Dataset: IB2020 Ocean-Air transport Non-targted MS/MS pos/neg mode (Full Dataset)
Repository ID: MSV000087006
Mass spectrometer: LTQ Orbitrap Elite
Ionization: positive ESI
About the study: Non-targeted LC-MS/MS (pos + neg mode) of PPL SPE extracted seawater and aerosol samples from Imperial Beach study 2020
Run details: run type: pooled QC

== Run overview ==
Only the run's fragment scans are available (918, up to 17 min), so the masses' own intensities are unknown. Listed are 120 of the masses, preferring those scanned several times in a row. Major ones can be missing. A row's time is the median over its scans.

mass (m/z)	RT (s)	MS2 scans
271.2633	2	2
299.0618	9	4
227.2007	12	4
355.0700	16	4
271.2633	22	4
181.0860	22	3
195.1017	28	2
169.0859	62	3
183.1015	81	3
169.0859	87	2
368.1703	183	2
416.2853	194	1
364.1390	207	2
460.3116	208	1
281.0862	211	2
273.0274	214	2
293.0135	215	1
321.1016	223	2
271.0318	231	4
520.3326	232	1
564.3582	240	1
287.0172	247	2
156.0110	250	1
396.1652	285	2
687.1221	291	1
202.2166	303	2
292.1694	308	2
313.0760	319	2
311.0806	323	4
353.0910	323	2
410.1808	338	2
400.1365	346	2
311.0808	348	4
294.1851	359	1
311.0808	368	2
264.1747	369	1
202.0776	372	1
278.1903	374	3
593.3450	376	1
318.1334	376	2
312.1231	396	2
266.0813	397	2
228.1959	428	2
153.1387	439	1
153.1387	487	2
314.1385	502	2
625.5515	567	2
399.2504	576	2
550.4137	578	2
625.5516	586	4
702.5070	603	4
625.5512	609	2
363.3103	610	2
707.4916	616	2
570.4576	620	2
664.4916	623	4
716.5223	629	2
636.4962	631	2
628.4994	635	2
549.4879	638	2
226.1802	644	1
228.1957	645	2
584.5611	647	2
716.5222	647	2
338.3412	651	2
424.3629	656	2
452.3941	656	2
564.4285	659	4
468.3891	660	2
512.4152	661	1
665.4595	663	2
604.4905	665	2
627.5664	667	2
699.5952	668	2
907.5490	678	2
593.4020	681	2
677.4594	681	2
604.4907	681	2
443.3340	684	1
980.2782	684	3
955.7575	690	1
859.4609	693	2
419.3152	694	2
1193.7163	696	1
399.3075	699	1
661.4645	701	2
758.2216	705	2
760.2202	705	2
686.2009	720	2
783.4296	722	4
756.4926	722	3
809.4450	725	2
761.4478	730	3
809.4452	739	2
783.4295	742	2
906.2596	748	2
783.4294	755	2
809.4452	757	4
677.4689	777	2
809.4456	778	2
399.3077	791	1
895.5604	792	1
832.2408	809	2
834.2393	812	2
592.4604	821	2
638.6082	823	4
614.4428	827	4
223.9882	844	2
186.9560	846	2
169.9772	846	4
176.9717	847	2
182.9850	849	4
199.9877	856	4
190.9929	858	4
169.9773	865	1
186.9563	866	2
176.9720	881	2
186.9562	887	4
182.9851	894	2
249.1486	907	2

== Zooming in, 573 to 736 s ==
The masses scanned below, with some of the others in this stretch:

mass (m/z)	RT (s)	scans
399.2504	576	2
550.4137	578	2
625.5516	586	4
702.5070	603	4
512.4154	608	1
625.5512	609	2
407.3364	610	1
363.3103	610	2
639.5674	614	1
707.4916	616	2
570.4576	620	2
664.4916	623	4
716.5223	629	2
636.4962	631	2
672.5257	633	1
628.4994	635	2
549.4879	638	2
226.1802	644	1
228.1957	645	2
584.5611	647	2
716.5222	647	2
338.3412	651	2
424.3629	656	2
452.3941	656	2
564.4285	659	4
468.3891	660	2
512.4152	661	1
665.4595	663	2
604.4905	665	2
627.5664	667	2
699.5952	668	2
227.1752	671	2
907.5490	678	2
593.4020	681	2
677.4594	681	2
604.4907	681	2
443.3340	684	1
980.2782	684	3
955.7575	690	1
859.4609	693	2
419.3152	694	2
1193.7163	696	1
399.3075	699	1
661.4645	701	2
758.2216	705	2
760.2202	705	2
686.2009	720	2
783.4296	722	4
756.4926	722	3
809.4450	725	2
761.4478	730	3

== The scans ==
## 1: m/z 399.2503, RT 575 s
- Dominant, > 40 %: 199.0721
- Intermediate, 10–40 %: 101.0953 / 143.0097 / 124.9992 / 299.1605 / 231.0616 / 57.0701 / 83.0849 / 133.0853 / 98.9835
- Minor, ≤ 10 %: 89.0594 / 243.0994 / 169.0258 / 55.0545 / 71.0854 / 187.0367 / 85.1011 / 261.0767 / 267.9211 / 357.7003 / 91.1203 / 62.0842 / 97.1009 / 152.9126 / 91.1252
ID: Formula C18H39O7P, ion [M+H]+. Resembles Tri(butoxyethyl)phosphate (CCCCOCCOP(=O)(OCCOCCCC)OCCOCCCC) but not peak for peak; possibly an isomer. Class: Organic acids and derivatives / Organic phosphoric acids and derivatives.
Peak formulas, by exact mass:
299.1605 C12H28O6P+
199.0721 C6H16O5P+
143.0097 C2H8O5P+
124.9992 C2H6O4P+
101.0953 C6H13O+
98.9835 H4O4P+
83.0849 C6H11+
57.0701 C4H9+

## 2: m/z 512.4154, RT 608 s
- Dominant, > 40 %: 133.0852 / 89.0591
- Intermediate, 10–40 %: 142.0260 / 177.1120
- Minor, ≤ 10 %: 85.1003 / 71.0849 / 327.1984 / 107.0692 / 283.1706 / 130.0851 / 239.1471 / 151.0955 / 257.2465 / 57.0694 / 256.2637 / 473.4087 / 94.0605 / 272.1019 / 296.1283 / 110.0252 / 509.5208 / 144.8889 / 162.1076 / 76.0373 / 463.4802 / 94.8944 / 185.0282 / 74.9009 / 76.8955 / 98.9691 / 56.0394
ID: C26H58NO8+; most likely C26H54O8 as [M+NH4]+. No structure assigned. Class: Organooxygen compounds.
Peak formulas, by exact mass:
257.2465 C16H33O2+
239.1471 C10H23O6+
177.1120 C8H17O4+
151.0955 C6H15O4+
142.0260 C6H6O4+•
133.0852 C6H13O3+
107.0692 C4H11O3+
89.0591 C4H9O2+
85.1003 C6H13+
71.0849 C5H11+

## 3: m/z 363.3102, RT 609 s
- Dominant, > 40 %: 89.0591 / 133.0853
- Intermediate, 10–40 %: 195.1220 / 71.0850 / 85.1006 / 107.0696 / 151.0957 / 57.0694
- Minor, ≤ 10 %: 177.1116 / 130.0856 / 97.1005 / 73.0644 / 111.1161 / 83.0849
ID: [M+H]+ of 3,6,9,12-Tetraoxatetracosan-1-ol (C20H42O5); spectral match. CCCCCCCCCCCCOCCOCCOCCOCCO The spectrum does not place double bonds or branches.
Peak formulas, by exact mass:
195.1220 C8H19O5+
151.0957 C6H15O4+
111.1161 C8H15+
107.0696 C4H11O3+
97.1005 C7H13+
85.1006 C6H13+
83.0849 C6H11+
73.0644 C4H9O+
71.0850 C5H11+
57.0694 C4H9+

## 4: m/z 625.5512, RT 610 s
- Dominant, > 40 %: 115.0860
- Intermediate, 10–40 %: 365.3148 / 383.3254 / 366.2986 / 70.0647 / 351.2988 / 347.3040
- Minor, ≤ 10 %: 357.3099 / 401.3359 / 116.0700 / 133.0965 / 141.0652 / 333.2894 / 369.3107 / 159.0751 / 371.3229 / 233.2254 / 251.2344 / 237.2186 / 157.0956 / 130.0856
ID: C37H73N2O5+; most likely C37H72N2O5 as [M+H]+. No structure assigned. Class: Carboxylic acids and derivatives.
Possible structures for C37H72N2O5 [M+H]+ (probability):
Ornithine-containing lipid, CC(C)CCCCCCCCCCCC(=O)OC(CCCCCCCCCCCC(C)C)CC(=O)NC(CCCN)C(=O)O (0.14)
CCCCCCCCCCCCCCCC(=O)OC(CCCCCCCC)CCCCCCC(=O)NC(CCCN)C(=O)O (0.04)
not listed (0.82)
Peak formulas, by exact mass:
401.3359 C22H45N2O4+
383.3254 C22H43N2O3+
366.2986 C22H40NO3+
365.3148 C22H41N2O2+
357.3099 C20H41N2O3+
351.2988 C21H39N2O2+
333.2894 C21H37N2O+
141.0652 C6H9N2O2+
133.0965 C5H13N2O2+
116.0700 C5H10NO2+
115.0860 C5H11N2O+
70.0647 C4H8N+

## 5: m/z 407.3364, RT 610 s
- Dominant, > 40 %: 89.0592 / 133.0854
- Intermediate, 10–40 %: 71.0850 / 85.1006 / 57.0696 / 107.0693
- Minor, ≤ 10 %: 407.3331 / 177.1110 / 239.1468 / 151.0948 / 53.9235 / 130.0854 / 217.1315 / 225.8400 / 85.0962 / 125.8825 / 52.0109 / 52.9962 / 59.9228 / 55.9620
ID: Tentative: Laureth-5 (C22H46O6, [M+H]+), CCCCCCCCCCCCOCCOCCOCCOCCOCCO, or a close isomer. Chain, branch and double-bond positions are not determined. Class: Organooxygen compounds.
Peak formulas, by exact mass:
407.3331 precursor
239.1468 C10H23O6+
151.0948 C6H15O4+
85.1006 C6H13+
71.0850 C5H11+
57.0696 C4H9+

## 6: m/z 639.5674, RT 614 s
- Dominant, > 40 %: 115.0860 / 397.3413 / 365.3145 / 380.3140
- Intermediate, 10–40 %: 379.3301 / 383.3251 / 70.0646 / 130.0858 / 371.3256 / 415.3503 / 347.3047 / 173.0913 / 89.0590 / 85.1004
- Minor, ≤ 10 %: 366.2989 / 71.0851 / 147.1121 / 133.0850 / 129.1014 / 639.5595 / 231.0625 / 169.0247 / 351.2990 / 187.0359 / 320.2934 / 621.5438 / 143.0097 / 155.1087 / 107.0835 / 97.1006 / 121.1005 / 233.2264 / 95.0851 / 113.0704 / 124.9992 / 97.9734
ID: [M+H]+ of C38H74N2O5; a weak lead is 5-amino-2-(7-icosanoyloxytridecanoylamino)pentanoic acid, CCCCCCCCCCCCCCCCCCCC(=O)OC(CCCCCC)CCCCCC(=O)NC(CCCN)C(=O)O or something close to it. Class: Carboxylic acids and derivatives.
Peak formulas, by exact mass:
639.5595 precursor
415.3503 C23H47N2O4+
397.3413 C23H45N2O3+
383.3251 C22H43N2O3+
380.3140 C23H42NO3+
379.3301 C23H43N2O2+
371.3256 C21H43N2O3+
366.2989 C22H40NO3+
365.3145 C22H41N2O2+
351.2990 C21H39N2O2+
347.3047 C22H39N2O+
320.2934 C21H38NO+
173.0913 C7H13N2O3+
147.1121 C6H15N2O2+
130.0858 C6H12NO2+
129.1014 C6H13N2O+
115.0860 C5H11N2O+
85.1004 C6H13+
71.0851 C5H11+
70.0646 C4H8N+

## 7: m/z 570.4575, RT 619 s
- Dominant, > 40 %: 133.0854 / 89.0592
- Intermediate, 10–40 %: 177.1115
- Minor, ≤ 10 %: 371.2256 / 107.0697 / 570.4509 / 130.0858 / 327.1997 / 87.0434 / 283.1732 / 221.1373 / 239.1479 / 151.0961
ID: C29H64NO9+; most likely C29H60O9 as [M+NH4]+. No structure assigned. Class: Organooxygen compounds.
Possible structures for C29H60O9 [M+NH4]+ (probability):
CCCCCCCCCCCC(C)OCCOCCOCCOCCOCCOCCOCCOCCO (0.26)
CCCCCCCCCCCCCOCCOCCOCCOCCOCCOCCOCCOCCO (0.14)
CCCCCCCCCCC(CC)OCCOCCOCCOCCOCCOCCOCCOCCO (in silico) (0.04)
CCCCCCC(CCCCCC)OCCOCCOCCOCCOCCOCCOCCOCCO (in silico) (0.03)
not listed (0.53)
Peak formulas, by exact mass:
570.4509 precursor
371.2256 C16H35O9+
327.1997 C14H31O8+
177.1115 C8H17O4+
133.0854 C6H13O3+
107.0697 C4H11O3+
89.0592 C4H9O2+

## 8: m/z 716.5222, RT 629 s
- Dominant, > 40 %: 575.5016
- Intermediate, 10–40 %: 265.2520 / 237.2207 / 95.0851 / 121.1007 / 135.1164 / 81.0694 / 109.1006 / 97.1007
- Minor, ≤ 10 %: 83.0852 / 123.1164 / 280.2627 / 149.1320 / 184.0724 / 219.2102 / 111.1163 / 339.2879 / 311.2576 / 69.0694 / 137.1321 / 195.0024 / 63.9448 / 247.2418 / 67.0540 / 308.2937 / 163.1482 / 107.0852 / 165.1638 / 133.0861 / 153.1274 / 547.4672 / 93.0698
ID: Composition C39H75NO8P+; not identified further. Class: Glycerophospholipids.
Peak formulas, by exact mass:
575.5016 C37H67O4+
339.2879 C21H39O3+
311.2576 C19H35O3+
308.2937 C20H38NO+
280.2627 C18H34NO+
265.2520 C18H33O+
247.2418 C18H31+
237.2207 C16H29O+
219.2102 C16H27+
184.0724 C5H15NO4P+
149.1320 C11H17+
137.1321 C10H17+
135.1164 C10H15+
123.1164 C9H15+
121.1007 C9H13+
111.1163 C8H15+
109.1006 C8H13+
97.1007 C7H13+
95.0851 C7H11+
83.0852 C6H11+
81.0694 C6H9+
69.0694 C5H9+
67.0540 C5H7+

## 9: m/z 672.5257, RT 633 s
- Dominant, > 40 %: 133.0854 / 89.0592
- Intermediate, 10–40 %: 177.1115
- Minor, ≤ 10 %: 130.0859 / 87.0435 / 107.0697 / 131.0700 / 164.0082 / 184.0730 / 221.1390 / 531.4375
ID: C34H74NO11+; most likely C34H70O11 as [M+NH4]+. No structure assigned. Class: Organooxygen compounds.
Possible structures for C34H70O11 [M+NH4]+ (probability):
CCCCCCCCCCCCCCOCCOCCOCCOCCOCCOCCOCCOCCOCCOCCO (0.28)
CCCCCCCCCCCCC(C)OCCOCCOCCOCCOCCOCCOCCOCCOCCOCCO (in silico) (0.05)
not listed (0.67)
Peak formulas, by exact mass:
177.1115 C8H17O4+
133.0854 C6H13O3+
107.0697 C4H11O3+
89.0592 C4H9O2+
87.0435 C4H7O2+

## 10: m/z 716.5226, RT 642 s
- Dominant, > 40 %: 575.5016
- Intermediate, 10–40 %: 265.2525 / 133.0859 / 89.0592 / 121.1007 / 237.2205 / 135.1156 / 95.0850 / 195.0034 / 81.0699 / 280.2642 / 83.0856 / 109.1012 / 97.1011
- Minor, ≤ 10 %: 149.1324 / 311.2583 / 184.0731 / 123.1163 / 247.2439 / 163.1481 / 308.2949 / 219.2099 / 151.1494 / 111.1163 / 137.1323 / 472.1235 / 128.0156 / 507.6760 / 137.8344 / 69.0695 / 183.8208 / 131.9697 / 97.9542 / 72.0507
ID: Composition C39H75NO8P+; not identified further. Class: Glycerophospholipids.
Peak formulas, by exact mass:
575.5016 C37H67O4+
237.2205 C16H29O+
219.2099 C16H27+
195.0034 C5H8O6P+
184.0731 C5H15NO4P+
163.1481 C12H19+
149.1324 C11H17+
137.1323 C10H17+
135.1156 C10H15+
123.1163 C9H15+
121.1007 C9H13+
111.1163 C8H15+
109.1012 C8H13+
97.1011 C7H13+
95.0850 C7H11+
83.0856 C6H11+
81.0699 C6H9+
69.0695 C5H9+

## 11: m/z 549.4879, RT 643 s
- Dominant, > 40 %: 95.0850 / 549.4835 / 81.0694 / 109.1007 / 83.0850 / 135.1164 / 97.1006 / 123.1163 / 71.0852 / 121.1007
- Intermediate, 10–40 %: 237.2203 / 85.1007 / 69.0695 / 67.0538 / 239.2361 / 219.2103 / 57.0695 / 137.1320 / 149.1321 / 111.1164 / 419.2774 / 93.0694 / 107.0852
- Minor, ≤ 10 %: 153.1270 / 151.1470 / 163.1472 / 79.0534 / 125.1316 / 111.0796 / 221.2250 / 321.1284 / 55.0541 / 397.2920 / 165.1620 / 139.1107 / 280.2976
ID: C35H65O4+; most likely C35H66O5 as [M+H-H2O]+. No structure assigned. Class: Glycerolipids.
Peak formulas, by exact mass:
549.4835 precursor
239.2361 C16H31O+
237.2203 C16H29O+
221.2250 C16H29+
219.2103 C16H27+
165.1620 C12H21+
163.1472 C12H19+
153.1270 C10H17O+
151.1470 C11H19+
149.1321 C11H17+
139.1107 C9H15O+
137.1320 C10H17+
135.1164 C10H15+
125.1316 C9H17+
123.1163 C9H15+
121.1007 C9H13+
111.1164 C8H15+
111.0796 C7H11O+
109.1007 C8H13+
107.0852 C8H11+
97.1006 C7H13+
95.0850 C7H11+
93.0694 C7H9+
85.1007 C6H13+
83.0850 C6H11+
81.0694 C6H9+
79.0534 C6H7+
71.0852 C5H11+
69.0695 C5H9+
67.0538 C5H7+
57.0695 C4H9+
55.0541 C4H7+

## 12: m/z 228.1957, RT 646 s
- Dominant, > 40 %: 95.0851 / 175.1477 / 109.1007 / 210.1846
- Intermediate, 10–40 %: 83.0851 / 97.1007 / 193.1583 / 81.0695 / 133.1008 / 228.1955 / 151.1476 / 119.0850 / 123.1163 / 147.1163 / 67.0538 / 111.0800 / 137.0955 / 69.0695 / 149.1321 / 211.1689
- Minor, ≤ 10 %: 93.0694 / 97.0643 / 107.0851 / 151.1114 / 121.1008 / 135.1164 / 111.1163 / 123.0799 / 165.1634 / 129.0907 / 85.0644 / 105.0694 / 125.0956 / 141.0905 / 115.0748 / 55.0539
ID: Composition C13H26NO2+; not identified further. Class: Fatty Acyls.
Peak formulas, by exact mass:
228.1955 precursor
211.1689 C13H23O2+ loss of NH3
210.1846 C13H24NO+ loss of H2O
193.1583 C13H21O+ loss of H2O + NH3
175.1477 C13H19+ loss of 2 H2O + NH3
165.1634 C12H21+ loss of CH5NO2
151.1476 C11H19+ loss of C2H7NO2
151.1114 C10H15O+
149.1321 C11H17+
147.1163 C11H15+
141.0905 C8H13O2+ loss of C5H13N
135.1164 C10H15+
133.1008 C10H13+
129.0907 C7H13O2+ loss of C6H13N
125.0956 C8H13O+
123.1163 C9H15+
123.0799 C8H11O+
121.1008 C9H13+
119.0850 C9H11+
115.0748 C6H11O2+
111.1163 C8H15+
111.0800 C7H11O+
109.1007 C8H13+
107.0851 C8H11+
105.0694 C8H9+
97.1007 C7H13+
97.0643 C6H9O+
95.0851 C7H11+
93.0694 C7H9+
85.0644 C5H9O+
83.0851 C6H11+
81.0695 C6H9+
69.0695 C5H9+
67.0538 C5H7+

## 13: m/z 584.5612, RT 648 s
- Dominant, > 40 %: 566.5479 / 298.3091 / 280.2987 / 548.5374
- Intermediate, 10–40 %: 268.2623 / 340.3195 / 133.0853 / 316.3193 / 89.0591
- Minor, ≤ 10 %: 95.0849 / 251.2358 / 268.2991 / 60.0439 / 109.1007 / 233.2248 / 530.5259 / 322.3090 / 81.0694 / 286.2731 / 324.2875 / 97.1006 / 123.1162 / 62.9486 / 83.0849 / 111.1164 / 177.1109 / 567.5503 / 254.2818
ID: C36H74NO4+; most likely C36H73NO4 as [M+H]+. No structure assigned. Class: Sphingolipids.
Peak formulas, by exact mass:
566.5479 C36H72NO3+ loss of H2O
548.5374 C36H70NO2+ loss of 2 H2O
530.5259 C36H68NO+ loss of 3 H2O
340.3195 C21H42NO2+
316.3193 C19H42NO2+
298.3091 C19H40NO+
280.2987 C19H38N+
268.2991 C18H38N+
268.2623 C17H34NO+
251.2358 C17H31O+
233.2248 C17H29+
109.1007 C8H13+
95.0849 C7H11+
60.0439 C2H6NO+

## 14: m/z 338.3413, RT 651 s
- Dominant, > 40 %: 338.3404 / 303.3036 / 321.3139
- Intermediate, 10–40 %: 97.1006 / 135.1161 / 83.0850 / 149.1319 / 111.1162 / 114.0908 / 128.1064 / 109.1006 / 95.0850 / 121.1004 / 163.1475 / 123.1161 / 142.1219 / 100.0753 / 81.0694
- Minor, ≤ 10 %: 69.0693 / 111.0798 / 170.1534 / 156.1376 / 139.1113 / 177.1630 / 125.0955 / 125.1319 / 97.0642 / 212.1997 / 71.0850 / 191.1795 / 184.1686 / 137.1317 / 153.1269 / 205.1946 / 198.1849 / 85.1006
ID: [M+H]+ of FA 22:1 amide, C22H43NO; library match, given at the level the spectrum supports. The chain is known only by its carbons and double bonds. Compound class: fatty acid amide.
Peak formulas, by exact mass:
338.3404 precursor
321.3139 C22H41O+ loss of NH3
303.3036 C22H39+ loss of H2O + NH3
212.1997 C13H26NO+
198.1849 C12H24NO+
184.1686 C11H22NO+
177.1630 C13H21+
170.1534 C10H20NO+
163.1475 C12H19+
156.1376 C9H18NO+
153.1269 C10H17O+
149.1319 C11H17+
142.1219 C8H16NO+
139.1113 C9H15O+
137.1317 C10H17+
135.1161 C10H15+
128.1064 C7H14NO+
125.1319 C9H17+
125.0955 C8H13O+
123.1161 C9H15+
121.1004 C9H13+
114.0908 C6H12NO+
111.1162 C8H15+
111.0798 C7H11O+
109.1006 C8H13+
100.0753 C5H10NO+
97.1006 C7H13+
97.0642 C6H9O+
95.0850 C7H11+
85.1006 C6H13+
83.0850 C6H11+
81.0694 C6H9+
71.0850 C5H11+
69.0693 C5H9+

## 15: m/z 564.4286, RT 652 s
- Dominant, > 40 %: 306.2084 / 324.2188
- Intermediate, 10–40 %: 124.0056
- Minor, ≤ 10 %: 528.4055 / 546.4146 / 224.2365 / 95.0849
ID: C30H62NO6S+; most likely C30H61NO6S as [M+H]+. No structure assigned. Class: Fatty Acyls.
Possible structures for C30H61NO6S [M+H]+ (probability):
CCCCCCCCCCCCCC(O)C(=O)NC(CS(=O)(=O)O)C(O)CCCCCCCCCCCC (0.13)
not listed (0.87)
Peak formulas, by exact mass:
546.4146 C30H60NO5S+ loss of H2O
528.4055 C30H58NO4S+ loss of 2 H2O
324.2188 C15H34NO4S+
306.2084 C15H32NO3S+
124.0056 C2H6NO3S+

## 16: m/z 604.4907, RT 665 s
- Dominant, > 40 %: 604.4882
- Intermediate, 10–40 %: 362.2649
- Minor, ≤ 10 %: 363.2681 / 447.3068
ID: C35H67NNaO5+; most likely C35H67NO5 as [M+Na]+. No structure assigned. Class: Carboxylic acids and derivatives. Another ion of the same compound would help confirm this.
Peak formulas, by exact mass:
604.4882 precursor
362.2649 C20H37NNaO3+

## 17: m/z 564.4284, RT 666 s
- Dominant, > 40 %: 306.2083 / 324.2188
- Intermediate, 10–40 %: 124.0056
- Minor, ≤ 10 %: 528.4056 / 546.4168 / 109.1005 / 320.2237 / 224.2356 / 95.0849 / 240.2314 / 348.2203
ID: C30H62NO6S+; most likely C30H61NO6S as [M+H]+. No structure assigned. Class: Fatty Acyls.
Possible structures for C30H61NO6S [M+H]+ (probability):
CCCCCCCCCCCCCC(O)C(=O)NC(CS(=O)(=O)O)C(O)CCCCCCCCCCCC (0.13)
not listed (0.87)
Peak formulas, by exact mass:
546.4168 C30H60NO5S+ loss of H2O
528.4056 C30H58NO4S+ loss of 2 H2O
324.2188 C15H34NO4S+
306.2083 C15H32NO3S+
124.0056 C2H6NO3S+

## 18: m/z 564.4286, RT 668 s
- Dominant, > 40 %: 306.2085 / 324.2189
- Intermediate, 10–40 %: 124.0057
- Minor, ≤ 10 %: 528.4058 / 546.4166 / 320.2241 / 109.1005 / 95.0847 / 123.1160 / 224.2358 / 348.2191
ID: C30H62NO6S+; most likely C30H61NO6S as [M+H]+. No structure assigned. Class: Fatty Acyls.
Possible structures for C30H61NO6S [M+H]+ (probability):
CCCCCCCCCCCCCC(O)C(=O)NC(CS(=O)(=O)O)C(O)CCCCCCCCCCCC (0.13)
not listed (0.87)
Peak formulas, by exact mass:
528.4058 C30H58NO4S+ loss of 2 H2O
324.2189 C15H34NO4S+
306.2085 C15H32NO3S+
124.0057 C2H6NO3S+

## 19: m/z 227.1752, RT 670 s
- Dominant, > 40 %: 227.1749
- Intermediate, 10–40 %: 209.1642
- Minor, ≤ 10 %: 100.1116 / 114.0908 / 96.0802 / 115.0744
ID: Composition C12H23N2O2+; not identified further.
Peak formulas, by exact mass:
227.1749 precursor
209.1642 C12H21N2O+ loss of H2O
114.0908 C6H12NO+
100.1116 C6H14N+
96.0802 C6H10N+

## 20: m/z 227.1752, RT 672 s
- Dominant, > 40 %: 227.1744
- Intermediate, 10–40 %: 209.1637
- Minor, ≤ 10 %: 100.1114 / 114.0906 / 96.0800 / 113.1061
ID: C12H23N2O2+; most likely C12H22N2O2 as [M+H]+. No structure assigned.
Possible structures for C12H22N2O2 [M+H]+ (probability):
1,8-diazacyclotetradeca-7,14-diene-7,14-diol, OC1=NCCCCCC(O)=NCCCCC1 (0.25)
1,8-diazacyclotetradecane-2,7-dione, O=C1CCCCC(=O)NCCCCCCN1 (0.11)
6-(3,4,5,6-tetrahydro-2H-azepin-7-ylamino)hexanoic acid, O=C(O)CCCCCNC1=NCCCCC1 (0.06)
not listed (0.58)
Peak formulas, by exact mass:
227.1744 precursor
209.1637 C12H21N2O+ loss of H2O
114.0906 C6H12NO+
100.1114 C6H14N+
96.0800 C6H10N+

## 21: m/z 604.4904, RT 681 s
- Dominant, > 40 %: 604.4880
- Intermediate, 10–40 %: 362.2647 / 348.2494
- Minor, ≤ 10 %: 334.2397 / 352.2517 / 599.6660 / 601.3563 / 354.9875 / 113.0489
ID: C35H67NNaO5+; most likely C35H67NO5 as [M+Na]+. No structure assigned.
Peak formulas, by exact mass:
604.4880 precursor
362.2647 C20H37NNaO3+
348.2494 C19H35NNaO3+

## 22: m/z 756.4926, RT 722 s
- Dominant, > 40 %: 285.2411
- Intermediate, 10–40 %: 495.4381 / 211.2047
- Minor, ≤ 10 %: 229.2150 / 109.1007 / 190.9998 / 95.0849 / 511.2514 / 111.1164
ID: The fragments point to sulfoquinovosyldiacylglycerol: SQDG 14:0_14:0, C37H70O12S, [M+NH4]+.
Peak formulas, by exact mass:
495.4381 C31H59O4+
285.2411 C17H33O3+
211.2047 C14H27O+

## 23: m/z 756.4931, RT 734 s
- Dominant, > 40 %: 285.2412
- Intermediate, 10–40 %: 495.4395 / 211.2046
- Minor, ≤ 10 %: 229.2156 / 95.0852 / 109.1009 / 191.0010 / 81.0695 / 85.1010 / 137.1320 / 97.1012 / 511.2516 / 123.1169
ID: sulfoquinovosyldiacylglycerol; SQDG 14:0_14:0; C37H70O12S; [M+NH4]+.
Peak formulas, by exact mass:
495.4395 C31H59O4+
285.2412 C17H33O3+
229.2156 C14H29O2+
211.2046 C14H27O+
109.1009 C8H13+
95.0852 C7H11+

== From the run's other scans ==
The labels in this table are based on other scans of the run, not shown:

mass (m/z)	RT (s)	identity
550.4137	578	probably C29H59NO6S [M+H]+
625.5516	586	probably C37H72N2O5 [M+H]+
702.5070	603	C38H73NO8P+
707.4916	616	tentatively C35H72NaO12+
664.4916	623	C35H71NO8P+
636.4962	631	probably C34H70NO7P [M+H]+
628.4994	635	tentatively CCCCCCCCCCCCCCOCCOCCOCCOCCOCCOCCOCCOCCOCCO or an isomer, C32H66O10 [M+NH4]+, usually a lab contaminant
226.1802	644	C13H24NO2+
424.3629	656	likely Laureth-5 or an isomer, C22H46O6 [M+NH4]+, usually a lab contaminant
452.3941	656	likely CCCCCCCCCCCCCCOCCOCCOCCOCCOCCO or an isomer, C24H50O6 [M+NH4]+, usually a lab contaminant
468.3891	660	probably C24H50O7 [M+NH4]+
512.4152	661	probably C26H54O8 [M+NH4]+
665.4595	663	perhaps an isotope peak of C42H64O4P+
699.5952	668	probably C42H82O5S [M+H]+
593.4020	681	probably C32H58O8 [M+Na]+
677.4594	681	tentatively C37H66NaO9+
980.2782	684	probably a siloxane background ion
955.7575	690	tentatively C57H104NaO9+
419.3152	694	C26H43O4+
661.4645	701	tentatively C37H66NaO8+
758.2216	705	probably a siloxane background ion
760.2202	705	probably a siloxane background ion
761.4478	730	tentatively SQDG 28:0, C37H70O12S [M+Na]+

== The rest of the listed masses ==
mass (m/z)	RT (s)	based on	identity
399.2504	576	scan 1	tentatively Tri(butoxyethyl)phosphate or an isomer, C18H39O7P [M+H]+, usually a lab contaminant
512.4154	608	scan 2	probably C26H54O8 [M+NH4]+
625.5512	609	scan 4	probably C37H72N2O5 [M+H]+
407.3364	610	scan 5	tentatively Laureth-5 or an isomer, C22H46O6 [M+H]+, usually a lab contaminant
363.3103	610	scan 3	putatively 3,6,9,12-Tetraoxatetracosan-1-ol or an isomer, C20H42O5 [M+H]+, usually a lab contaminant
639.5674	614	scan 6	tentatively 5-amino-2-(7-icosanoyloxytridecanoylamino)pentanoic acid or an isomer, C38H74N2O5 [M+H]+
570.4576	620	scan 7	probably C29H60O9 [M+NH4]+
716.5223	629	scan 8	C39H75NO8P+
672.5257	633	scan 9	probably C34H70O11 [M+NH4]+
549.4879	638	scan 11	probably C35H66O5 [M+H-H2O]+
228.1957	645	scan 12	C13H26NO2+
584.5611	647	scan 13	probably C36H73NO4 [M+H]+
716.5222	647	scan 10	C39H75NO8P+
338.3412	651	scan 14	putatively FA 22:1 amide, C22H43NO [M+H]+, usually a lab contaminant
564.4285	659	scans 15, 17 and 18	probably C30H61NO6S [M+H]+
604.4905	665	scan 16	probably C35H67NO5 [M+Na]+
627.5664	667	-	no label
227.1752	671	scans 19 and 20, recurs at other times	probably C12H22N2O2 [M+H]+ (perhaps background, or a peak's tail)
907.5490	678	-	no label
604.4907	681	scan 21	probably C35H67NO5 [M+Na]+
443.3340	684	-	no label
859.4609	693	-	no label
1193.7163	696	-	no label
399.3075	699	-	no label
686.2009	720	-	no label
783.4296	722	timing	probably [M+2Na-H]+ of the molecule that gives 756.4926 (SQDG 14:0_14:0)
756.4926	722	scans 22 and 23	SQDG 14:0_14:0, C37H70O12S [M+NH4]+
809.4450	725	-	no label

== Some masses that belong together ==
- At 722 s, 2 masses probably come from one molecule, SQDG 14:0_14:0 (C37H70O12S): 756.4926 [M+NH4]+ and 783.4296 [M+2Na-H]+.